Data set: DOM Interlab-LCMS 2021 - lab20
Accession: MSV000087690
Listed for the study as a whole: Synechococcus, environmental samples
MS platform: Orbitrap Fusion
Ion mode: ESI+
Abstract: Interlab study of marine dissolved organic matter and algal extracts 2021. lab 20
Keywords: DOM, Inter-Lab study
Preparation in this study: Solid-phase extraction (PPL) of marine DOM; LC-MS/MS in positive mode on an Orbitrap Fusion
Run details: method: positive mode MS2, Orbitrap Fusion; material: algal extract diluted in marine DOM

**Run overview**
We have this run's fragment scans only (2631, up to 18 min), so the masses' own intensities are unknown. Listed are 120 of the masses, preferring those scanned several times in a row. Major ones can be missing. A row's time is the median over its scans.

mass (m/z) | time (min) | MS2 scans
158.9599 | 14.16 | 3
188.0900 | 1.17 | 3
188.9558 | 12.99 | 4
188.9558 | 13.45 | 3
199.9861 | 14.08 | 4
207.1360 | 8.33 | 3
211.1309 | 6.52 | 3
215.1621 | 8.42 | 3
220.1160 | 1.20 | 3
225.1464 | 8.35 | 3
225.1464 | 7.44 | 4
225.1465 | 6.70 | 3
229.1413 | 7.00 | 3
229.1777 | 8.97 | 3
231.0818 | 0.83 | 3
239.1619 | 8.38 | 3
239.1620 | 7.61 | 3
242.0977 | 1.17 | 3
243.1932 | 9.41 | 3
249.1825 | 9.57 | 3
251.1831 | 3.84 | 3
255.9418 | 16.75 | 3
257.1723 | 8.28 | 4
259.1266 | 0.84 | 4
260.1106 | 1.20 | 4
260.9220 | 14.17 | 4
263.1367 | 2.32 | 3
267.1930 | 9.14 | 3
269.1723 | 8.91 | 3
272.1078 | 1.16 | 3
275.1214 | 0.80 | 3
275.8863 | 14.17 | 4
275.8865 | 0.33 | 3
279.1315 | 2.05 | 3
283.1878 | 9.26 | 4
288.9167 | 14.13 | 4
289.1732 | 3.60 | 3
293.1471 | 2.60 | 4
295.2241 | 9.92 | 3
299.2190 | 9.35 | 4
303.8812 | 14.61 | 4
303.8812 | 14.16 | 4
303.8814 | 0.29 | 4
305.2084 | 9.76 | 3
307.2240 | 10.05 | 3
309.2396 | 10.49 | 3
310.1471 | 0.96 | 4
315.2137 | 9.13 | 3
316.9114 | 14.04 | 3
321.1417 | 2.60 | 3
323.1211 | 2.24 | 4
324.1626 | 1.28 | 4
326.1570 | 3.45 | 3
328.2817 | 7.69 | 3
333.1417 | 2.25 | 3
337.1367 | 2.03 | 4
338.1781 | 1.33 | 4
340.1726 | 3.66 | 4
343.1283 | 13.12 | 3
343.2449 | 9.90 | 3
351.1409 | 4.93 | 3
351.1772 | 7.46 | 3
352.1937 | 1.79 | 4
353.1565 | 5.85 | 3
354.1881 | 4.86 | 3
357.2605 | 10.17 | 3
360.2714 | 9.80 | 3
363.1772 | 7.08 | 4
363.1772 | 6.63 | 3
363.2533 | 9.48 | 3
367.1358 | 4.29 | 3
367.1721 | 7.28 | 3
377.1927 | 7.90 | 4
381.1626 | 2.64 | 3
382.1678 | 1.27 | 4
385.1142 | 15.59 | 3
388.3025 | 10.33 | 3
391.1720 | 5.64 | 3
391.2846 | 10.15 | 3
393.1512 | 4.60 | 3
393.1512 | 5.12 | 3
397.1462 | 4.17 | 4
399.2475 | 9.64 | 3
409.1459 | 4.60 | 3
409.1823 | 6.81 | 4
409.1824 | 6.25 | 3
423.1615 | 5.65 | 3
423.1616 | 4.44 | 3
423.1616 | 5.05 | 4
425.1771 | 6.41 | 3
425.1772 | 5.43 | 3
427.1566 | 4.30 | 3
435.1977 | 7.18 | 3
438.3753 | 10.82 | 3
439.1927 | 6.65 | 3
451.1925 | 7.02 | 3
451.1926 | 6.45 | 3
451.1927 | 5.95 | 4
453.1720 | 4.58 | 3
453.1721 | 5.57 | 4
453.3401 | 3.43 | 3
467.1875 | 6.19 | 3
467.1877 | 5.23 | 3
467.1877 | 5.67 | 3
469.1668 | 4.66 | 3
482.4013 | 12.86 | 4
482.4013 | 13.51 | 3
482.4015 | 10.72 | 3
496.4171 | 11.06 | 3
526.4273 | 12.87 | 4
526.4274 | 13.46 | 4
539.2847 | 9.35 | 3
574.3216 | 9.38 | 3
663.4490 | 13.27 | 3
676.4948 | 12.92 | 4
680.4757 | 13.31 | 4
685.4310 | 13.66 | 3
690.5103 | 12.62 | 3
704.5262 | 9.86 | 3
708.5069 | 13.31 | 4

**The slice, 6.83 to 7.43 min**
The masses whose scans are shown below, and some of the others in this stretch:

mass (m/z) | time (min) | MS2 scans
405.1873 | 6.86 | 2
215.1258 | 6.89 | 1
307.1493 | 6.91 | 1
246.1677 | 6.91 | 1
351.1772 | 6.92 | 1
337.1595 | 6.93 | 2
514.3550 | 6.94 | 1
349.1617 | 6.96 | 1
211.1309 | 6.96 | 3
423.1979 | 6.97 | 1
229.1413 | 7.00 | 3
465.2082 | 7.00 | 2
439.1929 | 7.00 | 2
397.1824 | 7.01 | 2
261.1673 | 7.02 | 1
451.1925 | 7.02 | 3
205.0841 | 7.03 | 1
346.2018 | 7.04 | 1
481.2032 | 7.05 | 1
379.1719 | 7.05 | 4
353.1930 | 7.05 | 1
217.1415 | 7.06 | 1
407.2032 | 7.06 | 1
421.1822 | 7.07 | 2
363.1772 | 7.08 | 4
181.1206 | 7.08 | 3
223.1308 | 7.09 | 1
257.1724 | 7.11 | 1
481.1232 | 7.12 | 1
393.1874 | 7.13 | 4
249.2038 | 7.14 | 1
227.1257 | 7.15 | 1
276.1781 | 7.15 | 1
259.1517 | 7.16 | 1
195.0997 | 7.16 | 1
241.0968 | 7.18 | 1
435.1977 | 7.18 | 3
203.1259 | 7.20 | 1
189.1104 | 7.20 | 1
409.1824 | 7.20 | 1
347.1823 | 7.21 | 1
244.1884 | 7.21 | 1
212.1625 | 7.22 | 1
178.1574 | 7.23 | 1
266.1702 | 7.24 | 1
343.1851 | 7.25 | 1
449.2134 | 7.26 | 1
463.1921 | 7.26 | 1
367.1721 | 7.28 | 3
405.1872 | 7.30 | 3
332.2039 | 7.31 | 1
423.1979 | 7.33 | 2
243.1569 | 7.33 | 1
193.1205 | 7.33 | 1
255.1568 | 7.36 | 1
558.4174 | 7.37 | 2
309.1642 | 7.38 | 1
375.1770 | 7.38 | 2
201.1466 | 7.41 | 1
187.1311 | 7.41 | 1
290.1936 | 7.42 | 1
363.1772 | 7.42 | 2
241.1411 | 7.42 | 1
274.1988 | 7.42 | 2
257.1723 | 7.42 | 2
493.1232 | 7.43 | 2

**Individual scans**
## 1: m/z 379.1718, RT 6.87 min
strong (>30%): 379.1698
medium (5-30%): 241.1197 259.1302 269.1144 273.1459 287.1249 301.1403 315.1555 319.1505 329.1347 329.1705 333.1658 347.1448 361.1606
Composition C20H27O7+; not identified further.
Assigned peaks: 241.1197 C16H17O2+ | 259.1302 C16H19O3+ | 269.1144 C17H17O3+ | 273.1459 C17H21O3+ | 287.1249 C17H19O4+ | 301.1403 C18H21O4+ | 315.1555 C19H23O4+ | 319.1505 C18H23O5+ | 329.1347 C19H21O5+ | 333.1658 C19H25O5+ | 347.1448 C19H23O6+ | 361.1606 C20H25O6+ | 379.1698 C20H27O7+ (precursor)

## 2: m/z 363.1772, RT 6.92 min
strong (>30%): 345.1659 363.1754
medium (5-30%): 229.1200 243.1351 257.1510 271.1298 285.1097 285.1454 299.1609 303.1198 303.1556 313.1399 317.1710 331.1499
Composition C20H27O6+; not identified further.
Assigned peaks: 229.1200 C15H17O2+ | 243.1351 C16H19O2+ | 257.1510 C17H21O2+ | 271.1298 C17H19O3+ | 285.1097 C17H17O4+ | 285.1454 C18H21O3+ | 299.1609 C19H23O3+ | 303.1198 C17H19O5+ | 303.1556 C18H23O4+ | 313.1399 C19H21O4+ | 317.1710 C19H25O4+ | 331.1499 C19H23O5+ | 345.1659 C20H25O5+ | 363.1754 C20H27O6+ (precursor)

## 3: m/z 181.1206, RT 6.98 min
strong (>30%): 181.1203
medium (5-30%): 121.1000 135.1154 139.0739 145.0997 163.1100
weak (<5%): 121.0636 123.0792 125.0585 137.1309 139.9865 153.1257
Composition C11H17O2+; not identified further.
Structure candidates for C11H16O2 [M+H]+, most likely first: Dihydroactinidiolide, CC1(C)CCCC2(C)OC(=O)C=C12 (23%) | 4,4-dimethyl-2-(2-oxopropyl)cyclohex-2-en-1-one, CC(=O)CC1=CC(C)(C)CCC1=O (3%) | not listed (74%)
Assigned peaks: 121.0636 C8H9O+ | 121.1000 C9H13+ | 123.0792 C8H11O+ | 125.0585 C7H9O2+ | 135.1154 C10H15+ | 139.0739 C8H11O2+ | 145.0997 C11H13+ | 153.1257 C10H17O+ | 163.1100 C11H15O+ | 181.1203 C11H17O2+ (precursor)

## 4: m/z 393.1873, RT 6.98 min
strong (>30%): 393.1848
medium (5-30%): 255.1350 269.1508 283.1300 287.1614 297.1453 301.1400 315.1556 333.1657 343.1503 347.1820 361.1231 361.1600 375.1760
Composition C21H29O7+; not identified further.
Assigned peaks: 255.1350 C17H19O2+ | 269.1508 C18H21O2+ | 283.1300 C18H19O3+ | 287.1614 C18H23O3+ | 297.1453 C19H21O3+ | 301.1400 C18H21O4+ | 315.1556 C19H23O4+ | 333.1657 C19H25O5+ | 343.1503 C20H23O5+ | 347.1820 C20H27O5+ | 361.1600 C20H25O6+ | 375.1760 C21H27O6+ | 393.1848 C21H29O7+ (precursor)

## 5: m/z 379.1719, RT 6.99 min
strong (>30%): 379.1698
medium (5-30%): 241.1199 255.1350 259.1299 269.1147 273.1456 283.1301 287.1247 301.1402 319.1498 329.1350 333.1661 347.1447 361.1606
Composition C20H27O7+; not identified further.
Assigned peaks: 241.1199 C16H17O2+ | 255.1350 C17H19O2+ | 259.1299 C16H19O3+ | 269.1147 C17H17O3+ | 273.1456 C17H21O3+ | 283.1301 C18H19O3+ | 287.1247 C17H19O4+ | 301.1402 C18H21O4+ | 319.1498 C18H23O5+ | 329.1350 C19H21O5+ | 333.1661 C19H25O5+ | 347.1447 C19H23O6+ | 361.1606 C20H25O6+ | 379.1698 C20H27O7+ (precursor)

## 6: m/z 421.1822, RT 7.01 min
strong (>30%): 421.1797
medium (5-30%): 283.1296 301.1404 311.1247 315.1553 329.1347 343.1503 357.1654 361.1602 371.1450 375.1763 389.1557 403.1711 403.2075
Composition C22H29O8+; not identified further.
Assigned peaks: 283.1296 C18H19O3+ | 301.1404 C18H21O4+ | 311.1247 C19H19O4+ | 315.1553 C19H23O4+ | 329.1347 C19H21O5+ | 343.1503 C20H23O5+ | 357.1654 C21H25O5+ | 361.1602 C20H25O6+ | 371.1450 C21H23O6+ | 375.1763 C21H27O6+ | 389.1557 C21H25O7+ | 403.1711 C22H27O7+ | 421.1797 C22H29O8+ (precursor)

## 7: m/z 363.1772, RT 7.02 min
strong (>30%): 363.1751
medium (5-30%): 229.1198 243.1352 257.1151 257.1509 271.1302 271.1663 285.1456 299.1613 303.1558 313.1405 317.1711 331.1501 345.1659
Composition C20H27O6+; not identified further.
Assigned peaks: 229.1198 C15H17O2+ | 243.1352 C16H19O2+ | 257.1151 C16H17O3+ | 257.1509 C17H21O2+ | 271.1302 C17H19O3+ | 271.1663 C18H23O2+ | 285.1456 C18H21O3+ | 299.1613 C19H23O3+ | 303.1558 C18H23O4+ | 313.1405 C19H21O4+ | 317.1711 C19H25O4+ | 331.1501 C19H23O5+ | 345.1659 C20H25O5+ | 363.1751 C20H27O6+ (precursor)

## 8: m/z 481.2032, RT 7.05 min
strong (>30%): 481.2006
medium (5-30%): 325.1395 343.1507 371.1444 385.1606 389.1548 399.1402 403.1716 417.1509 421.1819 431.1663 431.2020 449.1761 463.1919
Composition C24H33O10+; not identified further. This ion alone may not settle the call.
Assigned peaks: 343.1507 C20H23O5+ | 371.1444 C21H23O6+ | 385.1606 C22H25O6+ | 389.1548 C21H25O7+ | 399.1402 C22H23O7+ | 403.1716 C22H27O7+ | 417.1509 C22H25O8+ | 421.1819 C22H29O8+ | 431.1663 C23H27O8+ | 449.1761 C23H29O9+ | 463.1919 C24H31O9+ | 481.2006 C24H33O10+ (precursor)

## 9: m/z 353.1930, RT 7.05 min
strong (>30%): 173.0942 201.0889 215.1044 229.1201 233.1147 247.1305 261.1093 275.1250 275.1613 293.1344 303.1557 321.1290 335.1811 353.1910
Likely formula C19H28O6 ([M+H]+, ion C19H29O6+).
Assigned peaks: 173.0942 C12H13O+ | 233.1147 C14H17O3+ | 247.1305 C15H19O3+ | 275.1250 C16H19O4+ | 275.1613 C17H23O3+ | 293.1344 C16H21O5+ | 303.1557 C18H23O4+ | 335.1811 C19H27O5+ | 353.1910 C19H29O6+ (precursor)

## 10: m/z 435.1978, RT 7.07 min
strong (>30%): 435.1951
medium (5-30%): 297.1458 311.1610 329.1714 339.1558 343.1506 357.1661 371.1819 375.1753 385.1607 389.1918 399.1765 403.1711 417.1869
Composition C23H31O8+; not identified further.
Assigned peaks: 297.1458 C19H21O3+ | 311.1610 C20H23O3+ | 329.1714 C20H25O4+ | 339.1558 C21H23O4+ | 343.1506 C20H23O5+ | 357.1661 C21H25O5+ | 371.1819 C22H27O5+ | 375.1753 C21H27O6+ | 385.1607 C22H25O6+ | 389.1918 C22H29O6+ | 399.1765 C23H27O6+ | 403.1711 C22H27O7+ | 417.1869 C23H29O7+ | 435.1951 C23H31O8+ (precursor)

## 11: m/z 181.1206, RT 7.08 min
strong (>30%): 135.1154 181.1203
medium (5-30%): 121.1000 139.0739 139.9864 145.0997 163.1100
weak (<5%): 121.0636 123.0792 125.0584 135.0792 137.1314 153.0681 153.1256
Composition C11H17O2+; not identified further.
Structure candidates for C11H16O2 [M+H]+, most likely first: Dihydroactinidiolide, CC1(C)CCCC2(C)OC(=O)C=C12 (23%) | 4,4-dimethyl-2-(2-oxopropyl)cyclohex-2-en-1-one, CC(=O)CC1=CC(C)(C)CCC1=O (3%) | not listed (74%)
Assigned peaks: 121.0636 C8H9O+ | 121.1000 C9H13+ | 123.0792 C8H11O+ | 125.0584 C7H9O2+ | 135.0792 C9H11O+ | 135.1154 C10H15+ | 139.0739 C8H11O2+ | 145.0997 C11H13+ | 153.1256 C10H17O+ | 163.1100 C11H15O+ | 181.1203 C11H17O2+ (precursor)

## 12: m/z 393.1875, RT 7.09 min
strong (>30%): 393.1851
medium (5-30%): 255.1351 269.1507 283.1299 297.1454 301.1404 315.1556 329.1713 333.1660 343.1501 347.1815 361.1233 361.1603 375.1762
Composition C21H29O7+; not identified further.
Assigned peaks: 255.1351 C17H19O2+ | 269.1507 C18H21O2+ | 283.1299 C18H19O3+ | 297.1454 C19H21O3+ | 301.1404 C18H21O4+ | 315.1556 C19H23O4+ | 329.1713 C20H25O4+ | 333.1660 C19H25O5+ | 343.1501 C20H23O5+ | 347.1815 C20H27O5+ | 361.1603 C20H25O6+ | 375.1762 C21H27O6+ | 393.1851 C21H29O7+ (precursor)

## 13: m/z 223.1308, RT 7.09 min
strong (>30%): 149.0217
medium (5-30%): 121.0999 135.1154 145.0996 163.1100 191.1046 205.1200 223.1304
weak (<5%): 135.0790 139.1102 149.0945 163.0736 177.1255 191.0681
Likely formula C13H18O3 ([M+H]+, ion C13H19O3+). Some main peaks are unassigned, so the spectrum may be mixed.

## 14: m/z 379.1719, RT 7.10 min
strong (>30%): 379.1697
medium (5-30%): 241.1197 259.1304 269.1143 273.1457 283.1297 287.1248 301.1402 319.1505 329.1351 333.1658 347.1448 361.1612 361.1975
Composition C20H27O7+; not identified further.
Assigned peaks: 241.1197 C16H17O2+ | 259.1304 C16H19O3+ | 269.1143 C17H17O3+ | 273.1457 C17H21O3+ | 283.1297 C18H19O3+ | 287.1248 C17H19O4+ | 301.1402 C18H21O4+ | 319.1505 C18H23O5+ | 329.1351 C19H21O5+ | 333.1658 C19H25O5+ | 347.1448 C19H23O6+ | 361.1612 C20H25O6+ | 379.1697 C20H27O7+ (precursor)

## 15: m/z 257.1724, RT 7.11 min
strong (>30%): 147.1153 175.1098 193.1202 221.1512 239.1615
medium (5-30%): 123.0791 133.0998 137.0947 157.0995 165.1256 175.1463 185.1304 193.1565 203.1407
Composition C14H25O4+; not identified further.
Assigned peaks: 123.0791 C8H11O+ | 133.0998 C10H13+ | 137.0947 C9H13O+ | 147.1153 C11H15+ | 157.0995 C12H13+ | 165.1256 C11H17O+ | 175.1098 C12H15O+ | 175.1463 C13H19+ | 185.1304 C14H17+ | 193.1202 C12H17O2+ | 193.1565 C13H21O+ | 203.1407 C14H19O+ | 221.1512 C14H21O2+ | 239.1615 C14H23O3+

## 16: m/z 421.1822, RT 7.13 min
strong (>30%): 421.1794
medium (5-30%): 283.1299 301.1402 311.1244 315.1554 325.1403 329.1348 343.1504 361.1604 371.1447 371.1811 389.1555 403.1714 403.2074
Composition C22H29O8+; not identified further.
Assigned peaks: 283.1299 C18H19O3+ | 301.1402 C18H21O4+ | 311.1244 C19H19O4+ | 315.1554 C19H23O4+ | 325.1403 C20H21O4+ | 329.1348 C19H21O5+ | 343.1504 C20H23O5+ | 361.1604 C20H25O6+ | 371.1447 C21H23O6+ | 389.1555 C21H25O7+ | 403.1714 C22H27O7+ | 421.1794 C22H29O8+ (precursor)

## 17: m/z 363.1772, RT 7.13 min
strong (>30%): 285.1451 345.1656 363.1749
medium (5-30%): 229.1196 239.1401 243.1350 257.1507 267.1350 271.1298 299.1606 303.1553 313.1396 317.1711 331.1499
Likely formula C20H26O6 ([M+H]+, ion C20H27O6+).
Assigned peaks: 229.1196 C15H17O2+ | 239.1401 C17H19O+ | 243.1350 C16H19O2+ | 257.1507 C17H21O2+ | 267.1350 C18H19O2+ | 271.1298 C17H19O3+ | 285.1451 C18H21O3+ | 299.1606 C19H23O3+ | 303.1553 C18H23O4+ | 313.1396 C19H21O4+ | 317.1711 C19H25O4+ | 331.1499 C19H23O5+ | 345.1656 C20H25O5+ | 363.1749 C20H27O6+ (precursor)

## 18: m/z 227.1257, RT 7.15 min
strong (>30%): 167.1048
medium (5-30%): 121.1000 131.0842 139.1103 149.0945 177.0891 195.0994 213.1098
Composition C12H19O4+; not identified further.
Assigned peaks: 121.1000 C9H13+ | 131.0842 C10H11+ | 139.1103 C9H15O+ | 149.0945 C10H13O+ | 167.1048 C10H15O2+ | 177.0891 C11H13O2+ | 195.0994 C11H15O3+ | 213.1098 C11H17O4+

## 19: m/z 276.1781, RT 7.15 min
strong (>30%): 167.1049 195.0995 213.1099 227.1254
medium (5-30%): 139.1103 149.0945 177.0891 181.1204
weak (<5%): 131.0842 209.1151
Composition C13H26NO5+; not identified further.
Assigned peaks: 131.0842 C10H11+ | 139.1103 C9H15O+ | 149.0945 C10H13O+ | 167.1049 C10H15O2+ | 177.0891 C11H13O2+ | 181.1204 C11H17O2+ | 195.0995 C11H15O3+ | 213.1099 C11H17O4+ | 227.1254 C12H19O4+

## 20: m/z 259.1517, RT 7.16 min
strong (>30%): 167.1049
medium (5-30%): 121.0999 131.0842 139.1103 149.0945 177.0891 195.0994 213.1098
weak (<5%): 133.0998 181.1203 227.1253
[M+H]+ of C13H22O5; a weak lead is dimethyl 4-oxoundecanedioate, COC(=O)CCCCCCC(=O)CCC(=O)OC or something close to it.
Structure candidates for C13H22O5 [M+H]+, most likely first: dimethyl 4-oxoundecanedioate, COC(=O)CCCCCCC(=O)CCC(=O)OC (14%) | not listed (86%)
Assigned peaks: 121.0999 C9H13+ | 131.0842 C10H11+ | 133.0998 C10H13+ | 139.1103 C9H15O+ | 149.0945 C10H13O+ | 167.1049 C10H15O2+ | 177.0891 C11H13O2+ | 181.1203 C11H17O2+ | 195.0994 C11H15O3+ | 213.1098 C11H17O4+

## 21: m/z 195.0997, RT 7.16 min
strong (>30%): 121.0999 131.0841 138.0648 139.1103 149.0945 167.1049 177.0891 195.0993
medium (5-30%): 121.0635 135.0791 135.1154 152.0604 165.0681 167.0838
Composition C11H15O3+; not identified further.
Assigned peaks: 121.0635 C8H9O+ | 121.0999 C9H13+ | 131.0841 C10H11+ | 135.0791 C9H11O+ | 139.1103 C9H15O+ | 149.0945 C10H13O+ | 167.1049 C10H15O2+ | 177.0891 C11H13O2+ | 195.0993 C11H15O3+ (precursor)

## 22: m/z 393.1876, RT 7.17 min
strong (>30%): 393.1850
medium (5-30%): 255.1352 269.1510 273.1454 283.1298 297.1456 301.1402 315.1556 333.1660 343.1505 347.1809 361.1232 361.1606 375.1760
Likely formula C21H28O7 ([M+H]+, ion C21H29O7+).
Assigned peaks: 255.1352 C17H19O2+ | 269.1510 C18H21O2+ | 273.1454 C17H21O3+ | 283.1298 C18H19O3+ | 297.1456 C19H21O3+ | 301.1402 C18H21O4+ | 315.1556 C19H23O4+ | 333.1660 C19H25O5+ | 343.1505 C20H23O5+ | 347.1809 C20H27O5+ | 361.1606 C20H25O6+ | 375.1760 C21H27O6+ | 393.1850 C21H29O7+ (precursor)

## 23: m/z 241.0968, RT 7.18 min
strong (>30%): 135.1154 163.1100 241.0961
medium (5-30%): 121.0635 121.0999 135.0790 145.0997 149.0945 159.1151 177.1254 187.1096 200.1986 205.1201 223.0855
Composition C13H18ClO2+; not identified further.
Assigned peaks: 121.0635 C8H9O+ | 121.0999 C9H13+ | 135.0790 C9H11O+ | 135.1154 C10H15+ | 145.0997 C11H13+ | 149.0945 C10H13O+ | 159.1151 C12H15+ | 163.1100 C11H15O+ | 177.1254 C12H17O+ | 187.1096 C13H15O+ | 205.1201 C13H17O2+ | 223.0855 C13H16ClO+ | 241.0961 C13H18ClO2+ (precursor)

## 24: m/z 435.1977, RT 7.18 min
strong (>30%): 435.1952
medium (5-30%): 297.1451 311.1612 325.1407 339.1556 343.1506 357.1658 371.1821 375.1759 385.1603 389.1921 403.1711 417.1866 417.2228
Likely formula C23H30O8 ([M+H]+, ion C23H31O8+).
Assigned peaks: 297.1451 C19H21O3+ | 311.1612 C20H23O3+ | 325.1407 C20H21O4+ | 339.1556 C21H23O4+ | 343.1506 C20H23O5+ | 357.1658 C21H25O5+ | 371.1821 C22H27O5+ | 375.1759 C21H27O6+ | 385.1603 C22H25O6+ | 389.1921 C22H29O6+ | 403.1711 C22H27O7+ | 417.1866 C23H29O7+ | 435.1952 C23H31O8+ (precursor)

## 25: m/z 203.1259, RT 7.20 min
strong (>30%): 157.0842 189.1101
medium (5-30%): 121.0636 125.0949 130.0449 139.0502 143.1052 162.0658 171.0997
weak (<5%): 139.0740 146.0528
Likely formula C10H18O4 ([M+H]+, ion C10H19O4+).
Assigned peaks: 121.0636 C8H9O+ | 125.0949 C8H13O+ | 139.0740 C8H11O2+ | 143.1052 C8H15O2+ | 157.0842 C8H13O3+ | 171.0997 C9H15O3+ | 189.1101 C9H17O4+

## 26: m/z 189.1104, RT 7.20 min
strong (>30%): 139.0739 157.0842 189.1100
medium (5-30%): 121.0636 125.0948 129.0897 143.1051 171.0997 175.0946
Composition C9H17O4+; not identified further.
Assigned peaks: 121.0636 C8H9O+ | 125.0948 C8H13O+ | 129.0897 C7H13O2+ | 139.0739 C8H11O2+ | 143.1051 C8H15O2+ | 157.0842 C8H13O3+ | 171.0997 C9H15O3+ | 175.0946 C8H15O4+ | 189.1100 C9H17O4+ (precursor)

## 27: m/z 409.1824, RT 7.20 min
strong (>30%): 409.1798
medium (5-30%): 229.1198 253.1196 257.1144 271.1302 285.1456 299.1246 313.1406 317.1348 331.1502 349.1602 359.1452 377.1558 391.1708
Likely formula C21H28O8 ([M+H]+, ion C21H29O8+).
Assigned peaks: 229.1198 C15H17O2+ | 257.1144 C16H17O3+ | 271.1302 C17H19O3+ | 285.1456 C18H21O3+ | 299.1246 C18H19O4+ | 313.1406 C19H21O4+ | 317.1348 C18H21O5+ | 331.1502 C19H23O5+ | 349.1602 C19H25O6+ | 359.1452 C20H23O6+ | 377.1558 C20H25O7+ | 391.1708 C21H27O7+ | 409.1798 C21H29O8+ (precursor)

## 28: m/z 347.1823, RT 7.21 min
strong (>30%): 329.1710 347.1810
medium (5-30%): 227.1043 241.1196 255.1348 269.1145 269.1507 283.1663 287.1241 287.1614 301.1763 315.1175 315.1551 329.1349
Composition C20H27O5+; not identified further.
Assigned peaks: 227.1043 C15H15O2+ | 241.1196 C16H17O2+ | 255.1348 C17H19O2+ | 269.1145 C17H17O3+ | 269.1507 C18H21O2+ | 283.1663 C19H23O2+ | 287.1241 C17H19O4+ | 287.1614 C18H23O3+ | 301.1763 C19H25O3+ | 315.1551 C19H23O4+ | 329.1710 C20H25O4+ | 347.1810 C20H27O5+ (precursor)

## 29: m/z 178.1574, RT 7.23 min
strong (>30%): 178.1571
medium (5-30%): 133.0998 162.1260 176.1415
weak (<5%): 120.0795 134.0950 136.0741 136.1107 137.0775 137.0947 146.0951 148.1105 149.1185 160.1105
Likely formula C12H19N ([M+H]+, ion C12H20N+). Class: Benzene and substituted derivatives.
Structure candidates for C12H19N [M+H]+, most likely first: 2,6-Diisopropylaniline, CC(C)c1cccc(C(C)C)c1N (31%) | not listed (69%)
Assigned peaks: 120.0795 C8H10N+ | 133.0998 C10H13+ | 134.0950 C9H12N+ | 136.1107 C9H14N+ | 148.1105 C10H14N+ | 162.1260 C11H16N+ | 178.1571 C12H20N+ (precursor)

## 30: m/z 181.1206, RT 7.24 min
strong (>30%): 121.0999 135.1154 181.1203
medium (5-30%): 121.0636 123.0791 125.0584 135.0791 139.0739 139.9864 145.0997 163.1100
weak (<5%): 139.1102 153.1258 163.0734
Composition C11H17O2+; not identified further.
Assigned peaks: 121.0636 C8H9O+ | 121.0999 C9H13+ | 123.0791 C8H11O+ | 125.0584 C7H9O2+ | 135.0791 C9H11O+ | 135.1154 C10H15+ | 139.0739 C8H11O2+ | 145.0997 C11H13+ | 153.1258 C10H17O+ | 163.1100 C11H15O+ | 181.1203 C11H17O2+ (precursor)

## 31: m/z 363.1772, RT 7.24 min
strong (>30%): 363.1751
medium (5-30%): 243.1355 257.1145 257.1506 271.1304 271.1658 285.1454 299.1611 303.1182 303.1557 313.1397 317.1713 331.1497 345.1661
Composition C20H27O6+; not identified further.
Assigned peaks: 243.1355 C16H19O2+ | 257.1145 C16H17O3+ | 257.1506 C17H21O2+ | 271.1304 C17H19O3+ | 271.1658 C18H23O2+ | 285.1454 C18H21O3+ | 299.1611 C19H23O3+ | 303.1557 C18H23O4+ | 313.1397 C19H21O4+ | 317.1713 C19H25O4+ | 331.1497 C19H23O5+ | 345.1661 C20H25O5+ | 363.1751 C20H27O6+ (precursor)

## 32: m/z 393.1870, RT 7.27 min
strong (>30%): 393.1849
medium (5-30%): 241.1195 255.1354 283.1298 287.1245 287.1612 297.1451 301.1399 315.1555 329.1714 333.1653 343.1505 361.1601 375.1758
Likely formula C21H28O7 ([M+H]+, ion C21H29O7+).
Assigned peaks: 241.1195 C16H17O2+ | 255.1354 C17H19O2+ | 283.1298 C18H19O3+ | 287.1245 C17H19O4+ | 287.1612 C18H23O3+ | 297.1451 C19H21O3+ | 301.1399 C18H21O4+ | 315.1555 C19H23O4+ | 329.1714 C20H25O4+ | 333.1653 C19H25O5+ | 343.1505 C20H23O5+ | 361.1601 C20H25O6+ | 375.1758 C21H27O6+ | 393.1849 C21H29O7+ (precursor)

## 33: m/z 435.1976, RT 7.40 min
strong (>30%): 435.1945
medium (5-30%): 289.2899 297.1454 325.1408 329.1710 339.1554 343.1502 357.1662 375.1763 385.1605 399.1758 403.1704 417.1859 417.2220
Likely formula C23H30O8 ([M+H]+, ion C23H31O8+).
Assigned peaks: 297.1454 C19H21O3+ | 325.1408 C20H21O4+ | 329.1710 C20H25O4+ | 339.1554 C21H23O4+ | 343.1502 C20H23O5+ | 357.1662 C21H25O5+ | 375.1763 C21H27O6+ | 385.1605 C22H25O6+ | 399.1758 C23H27O6+ | 403.1704 C22H27O7+ | 417.1859 C23H29O7+ | 435.1945 C23H31O8+ (precursor)

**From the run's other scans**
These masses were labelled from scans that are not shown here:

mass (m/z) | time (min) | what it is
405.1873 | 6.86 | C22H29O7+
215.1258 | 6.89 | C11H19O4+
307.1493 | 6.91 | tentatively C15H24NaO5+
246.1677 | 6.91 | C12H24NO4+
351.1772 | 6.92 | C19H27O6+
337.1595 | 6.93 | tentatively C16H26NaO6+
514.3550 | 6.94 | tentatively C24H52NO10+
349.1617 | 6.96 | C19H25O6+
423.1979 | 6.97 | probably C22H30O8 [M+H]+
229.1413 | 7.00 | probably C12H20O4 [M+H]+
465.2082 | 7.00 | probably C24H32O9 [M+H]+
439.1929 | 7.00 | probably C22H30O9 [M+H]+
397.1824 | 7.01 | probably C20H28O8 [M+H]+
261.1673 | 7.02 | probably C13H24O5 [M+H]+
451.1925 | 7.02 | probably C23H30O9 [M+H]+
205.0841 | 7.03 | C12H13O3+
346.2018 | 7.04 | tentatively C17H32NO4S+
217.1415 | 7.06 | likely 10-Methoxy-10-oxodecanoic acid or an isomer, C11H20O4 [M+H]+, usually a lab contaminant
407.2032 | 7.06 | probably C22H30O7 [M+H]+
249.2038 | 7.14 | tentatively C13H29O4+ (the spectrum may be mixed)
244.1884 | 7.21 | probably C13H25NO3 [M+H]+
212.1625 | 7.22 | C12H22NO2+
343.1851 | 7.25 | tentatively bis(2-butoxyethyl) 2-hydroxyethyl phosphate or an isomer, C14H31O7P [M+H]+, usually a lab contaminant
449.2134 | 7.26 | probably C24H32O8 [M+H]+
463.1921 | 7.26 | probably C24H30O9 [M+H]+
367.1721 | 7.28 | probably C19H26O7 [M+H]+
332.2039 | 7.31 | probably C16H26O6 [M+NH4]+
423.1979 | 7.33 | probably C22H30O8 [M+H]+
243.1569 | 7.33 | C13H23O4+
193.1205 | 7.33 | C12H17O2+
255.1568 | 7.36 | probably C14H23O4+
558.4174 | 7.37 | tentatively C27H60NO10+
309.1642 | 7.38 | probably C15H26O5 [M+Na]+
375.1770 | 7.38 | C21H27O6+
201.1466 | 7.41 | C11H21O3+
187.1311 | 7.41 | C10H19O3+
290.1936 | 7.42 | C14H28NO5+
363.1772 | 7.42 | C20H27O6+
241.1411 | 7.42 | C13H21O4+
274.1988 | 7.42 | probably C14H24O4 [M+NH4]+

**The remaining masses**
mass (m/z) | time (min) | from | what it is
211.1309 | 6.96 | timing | probably [M+H-H2O]+ of the molecule that gives 229.1413 (C12H20O4)
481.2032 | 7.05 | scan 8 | probably C24H33O10+
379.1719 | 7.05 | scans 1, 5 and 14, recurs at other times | C20H27O7+ (perhaps background, or a peak's tail)
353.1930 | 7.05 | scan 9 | probably C19H28O6 [M+H]+
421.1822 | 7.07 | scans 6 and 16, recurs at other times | C22H29O8+ (perhaps background, or a peak's tail)
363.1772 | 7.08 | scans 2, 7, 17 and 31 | probably C20H26O6 [M+H]+
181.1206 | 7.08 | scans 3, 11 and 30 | C11H17O2+
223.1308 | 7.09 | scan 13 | probably C13H18O3 [M+H]+ (the spectrum may be mixed)
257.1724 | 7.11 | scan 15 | C14H25O4+
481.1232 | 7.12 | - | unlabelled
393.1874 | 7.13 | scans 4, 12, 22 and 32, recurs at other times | probably C21H28O7 [M+H]+ (perhaps background, or a peak's tail)
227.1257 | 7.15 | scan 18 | C12H19O4+
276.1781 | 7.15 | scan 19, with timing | probably [M+NH4]+ of the molecule that gives 259.1517 (tentatively dimethyl 4-oxoundecanedioate or an isomer)
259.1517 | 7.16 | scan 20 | tentatively dimethyl 4-oxoundecanedioate or an isomer, C13H22O5 [M+H]+
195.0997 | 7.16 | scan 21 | C11H15O3+
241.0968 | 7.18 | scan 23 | C13H18ClO2+
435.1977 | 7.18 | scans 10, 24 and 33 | probably C23H30O8 [M+H]+
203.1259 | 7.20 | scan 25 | probably C10H18O4 [M+H]+
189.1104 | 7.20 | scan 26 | C9H17O4+
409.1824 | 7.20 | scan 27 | probably C21H28O8 [M+H]+
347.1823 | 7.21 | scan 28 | C20H27O5+
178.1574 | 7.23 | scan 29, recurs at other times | probably C12H19N [M+H]+ (perhaps background, or a peak's tail)
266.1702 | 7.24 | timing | probably [M+Na]+ of the molecule that gives 244.1884 (C13H25NO3)
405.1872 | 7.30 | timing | probably [M+H-H2O]+ of the molecule that gives 423.1979 (C22H30O8)
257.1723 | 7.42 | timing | probably [M+H]+ of the molecule that gives 274.1988 (C14H24O4)
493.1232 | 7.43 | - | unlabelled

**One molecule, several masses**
- At 7.00 min, 2 masses probably come from one molecule, C12H20O4: 229.1413 [M+H]+ and 211.1309 [M+H-H2O]+.
- At 7.16 min, 2 masses probably come from one molecule, tentatively dimethyl 4-oxoundecanedioate or an isomer (C13H22O5): 259.1517 [M+H]+ and 276.1781 [M+NH4]+.
- At 7.21 min, 2 masses probably come from one molecule, C13H25NO3: 244.1884 [M+H]+ and 266.1702 [M+Na]+.
- At 7.33 min, 2 masses probably come from one molecule, C22H30O8: 423.1979 [M+H]+ and 405.1872 [M+H-H2O]+.
- At 7.42 min, 2 masses probably come from one molecule, C14H24O4: 274.1988 [M+NH4]+ and 257.1723 [M+H]+.